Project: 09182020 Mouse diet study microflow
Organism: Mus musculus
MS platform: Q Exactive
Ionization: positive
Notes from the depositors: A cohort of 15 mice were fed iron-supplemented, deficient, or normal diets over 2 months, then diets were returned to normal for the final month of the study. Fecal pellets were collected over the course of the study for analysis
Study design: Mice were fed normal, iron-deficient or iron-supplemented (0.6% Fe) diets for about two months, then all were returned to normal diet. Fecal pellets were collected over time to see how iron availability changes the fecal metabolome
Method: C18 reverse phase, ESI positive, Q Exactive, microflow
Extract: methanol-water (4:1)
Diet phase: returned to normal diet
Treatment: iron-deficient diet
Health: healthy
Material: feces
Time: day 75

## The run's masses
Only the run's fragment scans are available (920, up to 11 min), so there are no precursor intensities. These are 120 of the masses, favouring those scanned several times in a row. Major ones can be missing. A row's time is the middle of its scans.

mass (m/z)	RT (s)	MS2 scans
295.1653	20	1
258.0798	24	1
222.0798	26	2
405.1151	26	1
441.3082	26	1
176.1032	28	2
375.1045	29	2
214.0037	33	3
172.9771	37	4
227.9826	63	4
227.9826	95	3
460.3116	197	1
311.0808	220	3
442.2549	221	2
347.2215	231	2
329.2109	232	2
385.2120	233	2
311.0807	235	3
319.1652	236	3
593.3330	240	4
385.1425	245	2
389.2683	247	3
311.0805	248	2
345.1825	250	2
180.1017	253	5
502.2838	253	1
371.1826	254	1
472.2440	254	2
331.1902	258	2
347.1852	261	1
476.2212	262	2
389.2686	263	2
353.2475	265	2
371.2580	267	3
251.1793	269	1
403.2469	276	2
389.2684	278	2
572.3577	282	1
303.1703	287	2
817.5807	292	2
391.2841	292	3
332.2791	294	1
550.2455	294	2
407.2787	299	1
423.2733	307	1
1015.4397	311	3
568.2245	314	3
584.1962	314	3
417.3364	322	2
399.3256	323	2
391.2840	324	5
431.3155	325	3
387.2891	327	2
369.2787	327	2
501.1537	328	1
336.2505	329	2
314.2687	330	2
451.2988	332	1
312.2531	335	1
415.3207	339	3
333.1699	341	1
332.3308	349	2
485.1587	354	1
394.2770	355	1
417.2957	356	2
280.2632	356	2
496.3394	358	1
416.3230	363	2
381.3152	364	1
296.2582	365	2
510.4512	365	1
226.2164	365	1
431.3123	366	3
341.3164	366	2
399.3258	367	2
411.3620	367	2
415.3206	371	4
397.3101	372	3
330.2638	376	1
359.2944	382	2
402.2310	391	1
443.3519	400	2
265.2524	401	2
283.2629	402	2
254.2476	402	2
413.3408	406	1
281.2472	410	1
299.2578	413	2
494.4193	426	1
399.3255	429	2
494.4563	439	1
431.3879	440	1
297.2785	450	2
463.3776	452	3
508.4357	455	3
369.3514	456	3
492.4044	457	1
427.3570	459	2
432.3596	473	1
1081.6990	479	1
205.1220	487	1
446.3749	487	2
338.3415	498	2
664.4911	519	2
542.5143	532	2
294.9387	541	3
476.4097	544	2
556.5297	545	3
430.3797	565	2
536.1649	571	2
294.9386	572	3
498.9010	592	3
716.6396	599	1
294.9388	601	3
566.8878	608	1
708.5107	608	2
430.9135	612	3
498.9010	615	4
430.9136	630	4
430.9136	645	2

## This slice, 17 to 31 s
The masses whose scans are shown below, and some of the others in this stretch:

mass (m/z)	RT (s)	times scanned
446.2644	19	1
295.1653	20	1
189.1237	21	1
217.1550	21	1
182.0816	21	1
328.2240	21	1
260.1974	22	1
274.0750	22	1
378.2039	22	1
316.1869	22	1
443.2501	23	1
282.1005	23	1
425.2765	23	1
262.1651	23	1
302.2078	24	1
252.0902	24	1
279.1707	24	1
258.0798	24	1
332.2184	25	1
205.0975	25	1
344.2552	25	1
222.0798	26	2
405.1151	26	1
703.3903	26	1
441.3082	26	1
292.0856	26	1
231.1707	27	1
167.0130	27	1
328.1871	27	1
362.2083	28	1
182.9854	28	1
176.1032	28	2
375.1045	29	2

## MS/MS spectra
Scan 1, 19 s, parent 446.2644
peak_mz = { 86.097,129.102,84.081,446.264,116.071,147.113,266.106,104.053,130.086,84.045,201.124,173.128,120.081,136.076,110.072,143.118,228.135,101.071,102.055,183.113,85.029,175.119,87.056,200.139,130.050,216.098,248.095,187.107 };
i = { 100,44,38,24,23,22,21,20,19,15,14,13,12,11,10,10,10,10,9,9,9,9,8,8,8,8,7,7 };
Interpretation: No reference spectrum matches. Candidate ion formulas, none certain: C24H36N3O5+ 0.54. Top candidate: [M+H]+ of C24H35N3O5. Assuming C24H36N3O5+: peaks explained: 228.135 C10H18N3O3+, 216.098 C8H14N3O4+, 201.124 C9H17N2O3+, 200.139 C9H18N3O2+, 187.107 C8H15N2O3+, 183.113 C9H15N2O2+, 173.128 C8H17N2O2+, 147.113 C6H15N2O2+, 143.118 C7H15N2O+, 136.076 C8H10NO+, 130.086 C6H12NO2+, 130.050 C5H8NO3+, 129.102 C6H13N2O+, 120.081 C8H10N+, 116.071 C5H10NO2+, 110.072 C5H8N3+, 102.055 C4H8NO2+, 101.071 C4H9N2O+, 87.056 C3H7N2O+, 86.097 C5H12N+, 85.029 C4H5O2+, 84.081 C5H10N+, 84.045 C4H6NO+.

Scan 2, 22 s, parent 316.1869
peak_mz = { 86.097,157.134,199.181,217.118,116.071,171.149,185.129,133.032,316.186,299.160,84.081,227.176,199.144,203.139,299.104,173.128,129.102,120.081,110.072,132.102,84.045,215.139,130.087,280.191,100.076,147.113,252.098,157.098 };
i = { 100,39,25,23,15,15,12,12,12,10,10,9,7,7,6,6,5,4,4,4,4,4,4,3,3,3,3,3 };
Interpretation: C14H26N3O5+; most likely C14H25N3O5 as [M+H]+. No structure assigned. Estimated probability 0.76.
Peak formulas, by exact mass:
- 316.186 = C14H26N3O5+ precursor
- 299.160 = C14H23N2O5+
- 227.176 = C12H23N2O2+
- 217.118 = C9H17N2O4+
- 203.139 = C9H19N2O3+
- 199.181 = C11H23N2O+
- 199.144 = C10H19N2O2+
- 185.129 = C9H17N2O2+
- 173.128 = C8H17N2O2+
- 171.149 = C9H19N2O+
- 157.134 = C8H17N2O+
- 132.102 = C6H14NO2+
- 129.102 = C6H13N2O+
- 120.081 = C8H10N+
- 116.071 = C5H10NO2+
- 110.072 = C5H8N3+
- 86.097 = C5H12N+
- 84.081 = C5H10N+

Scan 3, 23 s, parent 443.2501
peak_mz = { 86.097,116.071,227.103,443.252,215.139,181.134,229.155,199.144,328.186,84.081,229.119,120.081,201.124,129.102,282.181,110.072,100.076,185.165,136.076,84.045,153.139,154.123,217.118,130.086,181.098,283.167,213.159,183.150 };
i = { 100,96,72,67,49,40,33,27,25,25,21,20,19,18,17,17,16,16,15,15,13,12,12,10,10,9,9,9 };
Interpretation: C20H35N4O7+; most likely C20H34N4O7 as [M+H]+. No structure assigned. Estimated probability 0.71.
Chance of each structure for C20H34N4O7 [M+H]+:
- 0.11 CC(C)C(N)C(=O)NC(C(=O)NC(CCC(=O)O)C(=O)N1CCCC1C(=O)O)C(C)C (in silico)
- 0.89 something else
Peak formulas, by exact mass:
- 443.252 = C20H35N4O7+ precursor
- 328.186 = C15H26N3O5+
- 282.181 = C14H24N3O3+
- 229.155 = C11H21N2O3+
- 229.119 = C10H17N2O4+
- 227.103 = C10H15N2O4+
- 217.118 = C9H17N2O4+
- 215.139 = C10H19N2O3+
- 213.159 = C11H21N2O2+
- 201.124 = C9H17N2O3+
- 199.144 = C10H19N2O2+
- 185.165 = C10H21N2O+
- 183.150 = C10H19N2O+
- 181.134 = C10H17N2O+
- 181.098 = C9H13N2O2+
- 154.123 = C9H16NO+
- 153.139 = C9H17N2+
- 136.076 = C8H10NO+
- 130.086 = C6H12NO2+
- 129.102 = C6H13N2O+
- 120.081 = C8H10N+
- 116.071 = C5H10NO2+
- 110.072 = C5H8N3+
- 100.076 = C5H10NO+
- 86.097 = C5H12N+
- 84.081 = C5H10N+
- 84.045 = C4H6NO+

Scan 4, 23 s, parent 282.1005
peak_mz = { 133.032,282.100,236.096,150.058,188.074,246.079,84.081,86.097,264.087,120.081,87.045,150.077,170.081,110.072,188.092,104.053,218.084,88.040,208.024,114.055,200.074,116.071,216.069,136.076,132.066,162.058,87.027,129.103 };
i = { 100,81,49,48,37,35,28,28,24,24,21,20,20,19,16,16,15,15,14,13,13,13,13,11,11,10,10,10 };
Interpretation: C10H20NO6S+; most likely C10H19NO6S as [M+H]+. No structure assigned. Estimated probability 0.80.
Peak formulas, by exact mass:
- 282.100 = C10H20NO6S+ precursor
- 236.096 = C9H18NO4S+
- 216.069 = C9H14NO3S+
- 200.074 = C9H14NO2S+
- 188.092 = C8H14NO4+
- 188.074 = C8H14NO2S+
- 170.081 = C8H12NO3+
- 162.058 = C6H12NO2S+
- 150.077 = C5H12NO4+
- 150.058 = C5H12NO2S+
- 136.076 = C8H10NO+
- 133.032 = C5H9O2S+
- 132.066 = C5H10NO3+
- 120.081 = C8H10N+
- 116.071 = C5H10NO2+
- 114.055 = C5H8NO2+
- 104.053 = C4H10NS+
- 88.040 = C3H6NO2+
- 87.045 = C4H7O2+
- 87.027 = C4H7S+
- 86.097 = C5H12N+
- 84.081 = C5H10N+

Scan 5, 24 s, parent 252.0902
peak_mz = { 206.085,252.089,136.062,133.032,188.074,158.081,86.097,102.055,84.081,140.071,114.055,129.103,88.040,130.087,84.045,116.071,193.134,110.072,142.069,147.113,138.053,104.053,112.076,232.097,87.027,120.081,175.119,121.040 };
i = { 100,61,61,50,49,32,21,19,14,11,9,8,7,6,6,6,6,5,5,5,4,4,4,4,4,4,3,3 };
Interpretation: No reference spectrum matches. No confident formula. Mass differences fit CH2O2 to 206.085, CH2O2 + H2O to 188.074. By mass alone: 158.081 C7H12NO3+, 136.062 C5H6N5+, 130.087 C6H12NO2+, 116.071 C5H10NO2+, 114.055 C5H8NO2+, 110.072 C5H8N3+, 102.055 C4H8NO2+, 88.040 C3H6NO2+, 86.097 C5H12N+, 84.081 C5H10N+, 84.045 C4H6NO+. Possible markers: 136.062 (protonated adenine), 86.097 (leucine or isoleucine immonium).

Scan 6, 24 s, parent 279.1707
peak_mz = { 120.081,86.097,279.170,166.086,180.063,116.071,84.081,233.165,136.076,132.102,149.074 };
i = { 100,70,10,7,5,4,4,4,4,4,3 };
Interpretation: Tentatively H-Phe-Leu-OH, CC(C)CC(NC(=O)C(N)Cc1ccccc1)C(=O)O or a related isomer (C15H22N2O3, [M+H]+). Estimated probability 0.54. Likely class: Carboxylic acids and derivatives.
Peak formulas, by exact mass:
- 279.170 = C15H23N2O3+ precursor
- 233.165 = C14H21N2O+
- 166.086 = C9H12NO2+
- 120.081 = C8H10N+
- 116.071 = C5H10NO2+
- 86.097 = C5H12N+
- 84.081 = C5H10N+

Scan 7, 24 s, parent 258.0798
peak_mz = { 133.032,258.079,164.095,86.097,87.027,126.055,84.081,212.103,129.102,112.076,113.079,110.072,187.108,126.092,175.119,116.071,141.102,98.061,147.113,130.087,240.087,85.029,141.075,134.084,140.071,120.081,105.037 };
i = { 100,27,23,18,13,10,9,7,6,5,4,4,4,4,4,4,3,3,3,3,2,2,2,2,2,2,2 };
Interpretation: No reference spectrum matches. No confident formula. By mass alone: 126.055 C6H8NO2+, 112.076 C6H10NO+, 86.097 C5H12N+, 84.081 C5H10N+. Possible markers: 86.097 (leucine or isoleucine immonium).

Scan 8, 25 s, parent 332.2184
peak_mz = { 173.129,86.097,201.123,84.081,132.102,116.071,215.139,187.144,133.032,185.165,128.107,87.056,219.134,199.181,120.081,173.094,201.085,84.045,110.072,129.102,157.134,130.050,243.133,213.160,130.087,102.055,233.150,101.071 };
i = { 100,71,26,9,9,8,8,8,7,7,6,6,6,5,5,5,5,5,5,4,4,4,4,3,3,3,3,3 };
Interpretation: C15H30N3O5+; most likely C15H29N3O5 as [M+H]+. No structure assigned. Estimated probability 0.93. Likely class: Carboxylic acids and derivatives.
Chance of each structure for C15H29N3O5 [M+H]+:
- 0.16 Ser-Ile-Ile, CCC(C)C(NC(=O)C(NC(=O)C(N)CO)C(C)CC)C(=O)O
- 0.10 Ser-Ile-Leu, CCC(C)C(NC(=O)C(N)CO)C(=O)NC(CC(C)C)C(=O)O
- 0.04 Ser-Leu-Leu, CC(C)CC(NC(=O)C(CC(C)C)NC(=O)C(N)CO)C(=O)O
- 0.04 Ser-Leu-Ile, CCC(C)C(NC(=O)C(CC(C)C)NC(=O)C(N)CO)C(=O)O
- 0.66 something else
Peak formulas, by exact mass:
- 219.134 = C9H19N2O4+
- 215.139 = C10H19N2O3+
- 201.123 = C9H17N2O3+
- 199.181 = C11H23N2O+
- 187.144 = C9H19N2O2+
- 185.165 = C10H21N2O+
- 173.129 = C8H17N2O2+
- 132.102 = C6H14NO2+
- 129.102 = C6H13N2O+
- 128.107 = C7H14NO+
- 120.081 = C8H10N+
- 116.071 = C5H10NO2+
- 110.072 = C5H8N3+
- 87.056 = C3H7N2O+
- 86.097 = C5H12N+
- 84.081 = C5H10N+
- 84.045 = C4H6NO+

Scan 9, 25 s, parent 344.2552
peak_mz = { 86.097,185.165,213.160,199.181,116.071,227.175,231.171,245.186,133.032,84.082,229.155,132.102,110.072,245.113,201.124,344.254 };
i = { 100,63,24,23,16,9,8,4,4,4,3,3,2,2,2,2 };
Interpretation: Tentatively Val-Leu-Ile, CCC(C)C(NC(=O)C(CC(C)C)NC(=O)C(N)C(C)C)C(=O)O or a related isomer (C17H33N3O4, [M+H]+). Estimated probability 0.51. Likely class: Polypeptides.
Peak formulas, by exact mass:
- 344.254 = C17H34N3O4+ precursor
- 245.186 = C12H25N2O3+
- 231.171 = C11H23N2O3+
- 227.175 = C12H23N2O2+
- 213.160 = C11H21N2O2+
- 199.181 = C11H23N2O+
- 185.165 = C10H21N2O+
- 116.071 = C5H10NO2+
- 86.097 = C5H12N+

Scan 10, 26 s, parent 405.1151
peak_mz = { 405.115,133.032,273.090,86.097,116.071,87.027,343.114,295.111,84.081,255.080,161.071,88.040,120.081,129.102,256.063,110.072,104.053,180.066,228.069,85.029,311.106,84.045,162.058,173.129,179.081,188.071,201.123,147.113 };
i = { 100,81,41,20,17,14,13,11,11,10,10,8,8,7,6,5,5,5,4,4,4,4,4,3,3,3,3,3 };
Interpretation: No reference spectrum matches. No confident formula. By mass alone: 129.102 C6H13N2O+, 120.081 C8H10N+, 116.071 C5H10NO2+, 110.072 C5H8N3+, 86.097 C5H12N+, 85.029 C4H5O2+, 84.081 C5H10N+. Possible markers: 86.097 (leucine or isoleucine immonium).

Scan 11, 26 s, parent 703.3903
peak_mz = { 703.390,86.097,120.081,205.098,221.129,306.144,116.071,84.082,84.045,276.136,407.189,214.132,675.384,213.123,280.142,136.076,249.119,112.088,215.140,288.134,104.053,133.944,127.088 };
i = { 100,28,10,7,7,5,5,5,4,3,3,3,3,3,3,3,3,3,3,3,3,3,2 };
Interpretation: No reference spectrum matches. No confident formula. By mass alone: 136.076 C8H10NO+, 120.081 C8H10N+, 116.071 C5H10NO2+, 112.088 C5H10N3+, 86.097 C5H12N+. Possible markers: 120.081 (phenylalanine immonium), 86.097 (leucine or isoleucine immonium).

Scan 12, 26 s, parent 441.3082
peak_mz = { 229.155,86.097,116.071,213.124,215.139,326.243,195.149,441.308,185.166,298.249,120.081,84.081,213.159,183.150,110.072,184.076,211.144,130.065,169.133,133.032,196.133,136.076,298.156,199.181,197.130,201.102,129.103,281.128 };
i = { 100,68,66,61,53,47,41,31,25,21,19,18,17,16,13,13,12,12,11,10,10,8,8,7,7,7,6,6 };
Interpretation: Tentative composition C22H41N4O5+. This scan alone may not settle the call. Estimated probability 0.71.
Peak formulas, by exact mass:
- 441.308 = C22H41N4O5+ precursor
- 326.243 = C17H32N3O3+
- 298.249 = C16H32N3O2+
- 229.155 = C11H21N2O3+
- 215.139 = C10H19N2O3+
- 213.124 = C10H17N2O3+
- 211.144 = C11H19N2O2+
- 201.102 = C12H13N2O+
- 199.181 = C11H23N2O+
- 197.130 = C10H17N2O2+
- 196.133 = C11H18NO2+
- 195.149 = C11H19N2O+
- 185.166 = C10H21N2O+
- 184.076 = C12H10NO+
- 183.150 = C10H19N2O+
- 169.133 = C9H17N2O+
- 136.076 = C8H10NO+
- 130.065 = C9H8N+
- 129.103 = C6H13N2O+
- 120.081 = C8H10N+
- 116.071 = C5H10NO2+
- 110.072 = C5H8N3+
- 86.097 = C5H12N+
- 84.081 = C5H10N+

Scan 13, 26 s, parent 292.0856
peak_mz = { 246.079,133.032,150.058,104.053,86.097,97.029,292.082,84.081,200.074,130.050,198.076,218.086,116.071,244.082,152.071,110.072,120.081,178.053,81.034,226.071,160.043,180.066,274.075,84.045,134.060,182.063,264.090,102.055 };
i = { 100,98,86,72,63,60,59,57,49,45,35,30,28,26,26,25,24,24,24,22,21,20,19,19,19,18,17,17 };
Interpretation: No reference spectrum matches. Candidate ion formulas, none certain: C11H18NO6S+ 0.62. Top candidate: [M+H]+ of C11H17NO6S. Assuming C11H18NO6S+: peaks explained: 274.075 C11H16NO5S+, 264.090 C10H18NO5S+, 246.079 C10H16NO4S+, 244.082 C10H14NO6+, 226.071 C10H12NO5+, 200.074 C9H14NO2S+, 198.076 C9H12NO4+, 182.063 C9H12NOS+, 180.066 C9H10NO3+, 178.053 C6H12NO3S+, 160.043 C6H10NO2S+, 152.071 C8H10NO2+, 150.058 C5H12NO2S+, 134.060 C8H8NO+, 133.032 C5H9O2S+, 130.050 C5H8NO3+, 120.081 C8H10N+, 116.071 C5H10NO2+, 104.053 C4H10NS+, 102.055 C4H8NO2+, 97.029 C5H5O2+, 86.097 C5H12N+, 84.081 C5H10N+, 84.045 C4H6NO+, 81.034 C5H5O+. Mass differences fit H2O to 274.075, CH4S to 244.082, C2H2O3 to 218.086, C5H8O4 to 160.043.

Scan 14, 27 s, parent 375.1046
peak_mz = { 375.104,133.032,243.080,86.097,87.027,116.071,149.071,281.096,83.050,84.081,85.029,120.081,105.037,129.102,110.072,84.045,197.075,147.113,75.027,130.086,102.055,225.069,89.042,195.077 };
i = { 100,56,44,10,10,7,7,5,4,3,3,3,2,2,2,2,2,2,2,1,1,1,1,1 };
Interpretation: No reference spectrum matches. Candidate ion formulas, none certain: C15H23N2O5S2+ 0.37. By mass alone: 116.071 C5H10NO2+, 86.097 C5H12N+, 84.081 C5H10N+, 83.050 C5H7O+. Possible markers: 86.097 (leucine or isoleucine immonium).

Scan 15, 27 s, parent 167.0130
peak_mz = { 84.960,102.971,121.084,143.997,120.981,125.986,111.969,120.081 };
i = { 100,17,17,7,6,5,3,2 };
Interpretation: Reads as inorganic or metal-containing ion. Estimated probability 0.80.

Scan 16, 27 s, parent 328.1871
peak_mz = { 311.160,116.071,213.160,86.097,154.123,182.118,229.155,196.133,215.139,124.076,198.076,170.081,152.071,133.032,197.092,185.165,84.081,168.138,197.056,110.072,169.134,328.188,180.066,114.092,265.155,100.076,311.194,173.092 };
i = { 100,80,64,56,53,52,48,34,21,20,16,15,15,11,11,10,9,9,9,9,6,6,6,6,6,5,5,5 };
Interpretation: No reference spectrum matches. Candidate ion formulas, none certain: C15H26N3O5+ 0.88. Top candidate: [M+H]+ of C15H25N3O5. Assuming C15H26N3O5+: assigned product ions: 311.160 C15H23N2O5+, 265.155 C14H21N2O3+, 229.155 C11H21N2O3+, 215.139 C10H19N2O3+, 213.160 C11H21N2O2+, 198.076 C9H12NO4+, 197.092 C9H13N2O3+, 197.056 C8H9N2O4+, 196.133 C11H18NO2+, 185.165 C10H21N2O+, 182.118 C10H16NO2+, 180.066 C9H10NO3+, 173.092 C7H13N2O3+, 170.081 C8H12NO3+, 169.134 C9H17N2O+, 168.138 C10H18NO+, 154.123 C9H16NO+, 152.071 C8H10NO2+, 124.076 C7H10NO+, 116.071 C5H10NO2+, 114.092 C6H12NO+, 110.072 C5H8N3+, 100.076 C5H10NO+, 86.097 C5H12N+, 84.081 C5H10N+. Mass differences fit NH3 to 311.160.

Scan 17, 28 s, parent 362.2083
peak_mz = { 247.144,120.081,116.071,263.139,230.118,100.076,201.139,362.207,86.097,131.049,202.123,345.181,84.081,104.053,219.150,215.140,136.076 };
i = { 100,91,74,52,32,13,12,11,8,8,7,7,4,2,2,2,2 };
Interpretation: Tentatively Val-Phe-Pro, CC(C)C(N)C(=O)NC(Cc1ccccc1)C(=O)N1CCCC1C(=O)O or a related isomer (C19H27N3O4, [M+H]+). Estimated probability 0.52. Likely class: Carboxylic acids and derivatives.
Peak formulas, by exact mass:
- 362.207 = C19H28N3O4+ precursor
- 345.181 = C19H25N2O4+
- 263.139 = C14H19N2O3+
- 247.144 = C14H19N2O2+
- 230.118 = C14H16NO2+
- 202.123 = C13H16NO+
- 201.139 = C13H17N2+
- 131.049 = C9H7O+
- 120.081 = C8H10N+
- 116.071 = C5H10NO2+
- 100.076 = C5H10NO+
- 86.097 = C5H12N+

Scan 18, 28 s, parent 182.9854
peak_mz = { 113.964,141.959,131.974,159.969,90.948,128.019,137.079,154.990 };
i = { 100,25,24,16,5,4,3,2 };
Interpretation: Reads as inorganic or metal-containing ion. Estimated probability 0.80.

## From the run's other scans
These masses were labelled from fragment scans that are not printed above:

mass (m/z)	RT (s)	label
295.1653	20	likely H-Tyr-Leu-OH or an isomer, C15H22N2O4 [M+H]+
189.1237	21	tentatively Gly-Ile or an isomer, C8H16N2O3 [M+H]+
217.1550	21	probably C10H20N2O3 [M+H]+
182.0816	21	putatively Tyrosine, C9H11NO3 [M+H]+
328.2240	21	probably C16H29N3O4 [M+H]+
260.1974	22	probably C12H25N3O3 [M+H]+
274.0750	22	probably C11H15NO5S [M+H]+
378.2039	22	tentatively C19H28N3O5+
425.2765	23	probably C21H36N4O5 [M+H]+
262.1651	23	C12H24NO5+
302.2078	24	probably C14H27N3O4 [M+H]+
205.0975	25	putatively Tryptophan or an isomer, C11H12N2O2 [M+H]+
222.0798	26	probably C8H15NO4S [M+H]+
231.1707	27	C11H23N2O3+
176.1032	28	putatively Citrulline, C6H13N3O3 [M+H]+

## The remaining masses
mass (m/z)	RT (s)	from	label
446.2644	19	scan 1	no label
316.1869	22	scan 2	probably C14H25N3O5 [M+H]+
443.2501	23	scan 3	probably C20H34N4O7 [M+H]+
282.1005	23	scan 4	probably C10H19NO6S [M+H]+
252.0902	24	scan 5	no label
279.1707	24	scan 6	tentatively H-Phe-Leu-OH or an isomer, C15H22N2O3 [M+H]+
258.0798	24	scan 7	no label
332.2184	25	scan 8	probably C15H29N3O5 [M+H]+
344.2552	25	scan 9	tentatively Val-Leu-Ile or an isomer, C17H33N3O4 [M+H]+
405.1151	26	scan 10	no label
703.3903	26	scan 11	no label
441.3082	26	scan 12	tentatively C22H41N4O5+
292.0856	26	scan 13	no label
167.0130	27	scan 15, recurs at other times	probably an inorganic or metal-containing ion (perhaps background, or a peak's tail)
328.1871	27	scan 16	no label
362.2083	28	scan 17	tentatively Val-Phe-Pro or an isomer, C19H27N3O4 [M+H]+
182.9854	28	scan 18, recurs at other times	probably an inorganic or metal-containing ion (perhaps background, or a peak's tail)
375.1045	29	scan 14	no label